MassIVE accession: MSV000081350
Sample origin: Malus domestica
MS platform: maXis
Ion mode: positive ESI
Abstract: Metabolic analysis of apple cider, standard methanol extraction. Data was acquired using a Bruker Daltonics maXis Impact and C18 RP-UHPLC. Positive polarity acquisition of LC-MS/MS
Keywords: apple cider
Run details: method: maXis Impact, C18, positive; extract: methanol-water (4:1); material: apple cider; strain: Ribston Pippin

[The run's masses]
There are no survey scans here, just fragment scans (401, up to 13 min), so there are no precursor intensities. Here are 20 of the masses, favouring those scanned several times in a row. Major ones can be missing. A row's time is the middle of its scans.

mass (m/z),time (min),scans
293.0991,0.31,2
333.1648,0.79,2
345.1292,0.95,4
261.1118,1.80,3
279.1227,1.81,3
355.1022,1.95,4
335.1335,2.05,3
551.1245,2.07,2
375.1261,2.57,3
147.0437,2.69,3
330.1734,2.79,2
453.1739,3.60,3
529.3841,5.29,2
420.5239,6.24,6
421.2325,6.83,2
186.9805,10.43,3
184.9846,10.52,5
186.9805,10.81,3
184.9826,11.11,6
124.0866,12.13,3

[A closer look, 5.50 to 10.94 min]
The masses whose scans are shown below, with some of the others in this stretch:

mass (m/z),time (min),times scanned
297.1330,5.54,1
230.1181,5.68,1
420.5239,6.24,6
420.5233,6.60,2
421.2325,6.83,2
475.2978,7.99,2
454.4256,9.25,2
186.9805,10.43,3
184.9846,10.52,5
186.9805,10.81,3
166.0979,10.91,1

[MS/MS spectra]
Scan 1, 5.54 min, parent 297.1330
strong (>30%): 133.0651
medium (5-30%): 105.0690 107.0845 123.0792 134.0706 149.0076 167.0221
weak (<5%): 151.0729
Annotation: Ion C15H21O6+, likely [M+H]+ of C15H20O6; structure open.
Assigned peaks: 149.0076 = C4H5O6+ | 133.0651 = C9H9O+ | 123.0792 = C8H11O+ | 107.0845 = C8H11+ | 105.0690 = C8H9+

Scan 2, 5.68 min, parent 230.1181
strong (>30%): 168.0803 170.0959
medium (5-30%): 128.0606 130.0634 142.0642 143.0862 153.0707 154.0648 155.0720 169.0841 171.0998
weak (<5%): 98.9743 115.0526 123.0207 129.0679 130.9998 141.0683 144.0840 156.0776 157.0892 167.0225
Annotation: Ion C14H16NO2+, likely [M+H]+ of C14H15NO2; structure open.
Assigned peaks: 170.0959 = C12H12N+ loss of C2H4O2 | 168.0803 = C12H10N+ loss of C2H6O2 | 155.0720 = C11H9N+• | 154.0648 = C11H8N+ loss of C3H8O2 | 142.0642 = C10H8N+ loss of C4H8O2

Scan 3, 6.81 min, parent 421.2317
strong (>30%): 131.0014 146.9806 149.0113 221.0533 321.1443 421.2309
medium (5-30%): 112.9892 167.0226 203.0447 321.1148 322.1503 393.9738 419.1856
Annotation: Best structure, with high confidence: Tri(butoxyethyl)phosphate, CCCCOCCOP(=O)(OCCOCCCC)OCCOCCCC (C18H39O7P, [M+Na]+). Class: Organic phosphoric acids and derivatives.
Assigned peaks: 421.2309 = C18H39NaO7P+ (precursor) | 321.1443 = C12H27NaO6P+ | 221.0533 = C6H15NaO5P+ | 203.0447 = C6H13NaO4P+ | 146.9806 = C2H5NaO4P+
Structure candidates for C18H39O7P [M+Na]+, most likely first: Tri(butoxyethyl)phosphate, CCCCOCCOP(=O)(OCCOCCCC)OCCOCCCC, p=0.90 | other, p=0.10

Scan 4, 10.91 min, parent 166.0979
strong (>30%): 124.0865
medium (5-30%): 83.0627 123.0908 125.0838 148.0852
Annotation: Ion C8H12N3O+, likely [M+H]+ of C8H11N3O; structure open. Class: Organonitrogen compounds.
Assigned peaks: 124.0865 = C6H10N3+ loss of C2H2O | 123.0908 = C7H11N2+ loss of HNCO
Structure candidates for C8H11N3O [M+H]+, most likely first: N-(4,6-dimethylpyrimidin-2-yl)acetamide, CC(=O)Nc1nc(C)cc(C)n1, p=0.05 | N-(2,5-dimethylpyrimidin-4-yl)acetamide, CC(=O)Nc1nc(C)ncc1C (in silico), p=0.05 | other, p=0.90

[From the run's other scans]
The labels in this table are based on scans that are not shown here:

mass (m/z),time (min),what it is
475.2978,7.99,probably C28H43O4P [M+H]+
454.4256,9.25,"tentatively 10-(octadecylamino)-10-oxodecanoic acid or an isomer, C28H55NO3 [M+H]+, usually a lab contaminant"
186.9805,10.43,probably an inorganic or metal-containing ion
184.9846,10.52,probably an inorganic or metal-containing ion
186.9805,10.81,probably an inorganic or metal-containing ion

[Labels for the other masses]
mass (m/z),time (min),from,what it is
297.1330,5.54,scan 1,probably C15H20O6 [M+H]+
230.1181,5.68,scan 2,probably C14H15NO2 [M+H]+
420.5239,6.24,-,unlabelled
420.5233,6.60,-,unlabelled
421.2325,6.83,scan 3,"Tri(butoxyethyl)phosphate, C18H39O7P [M+Na]+, usually a lab contaminant"
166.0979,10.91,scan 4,probably C8H11N3O [M+H]+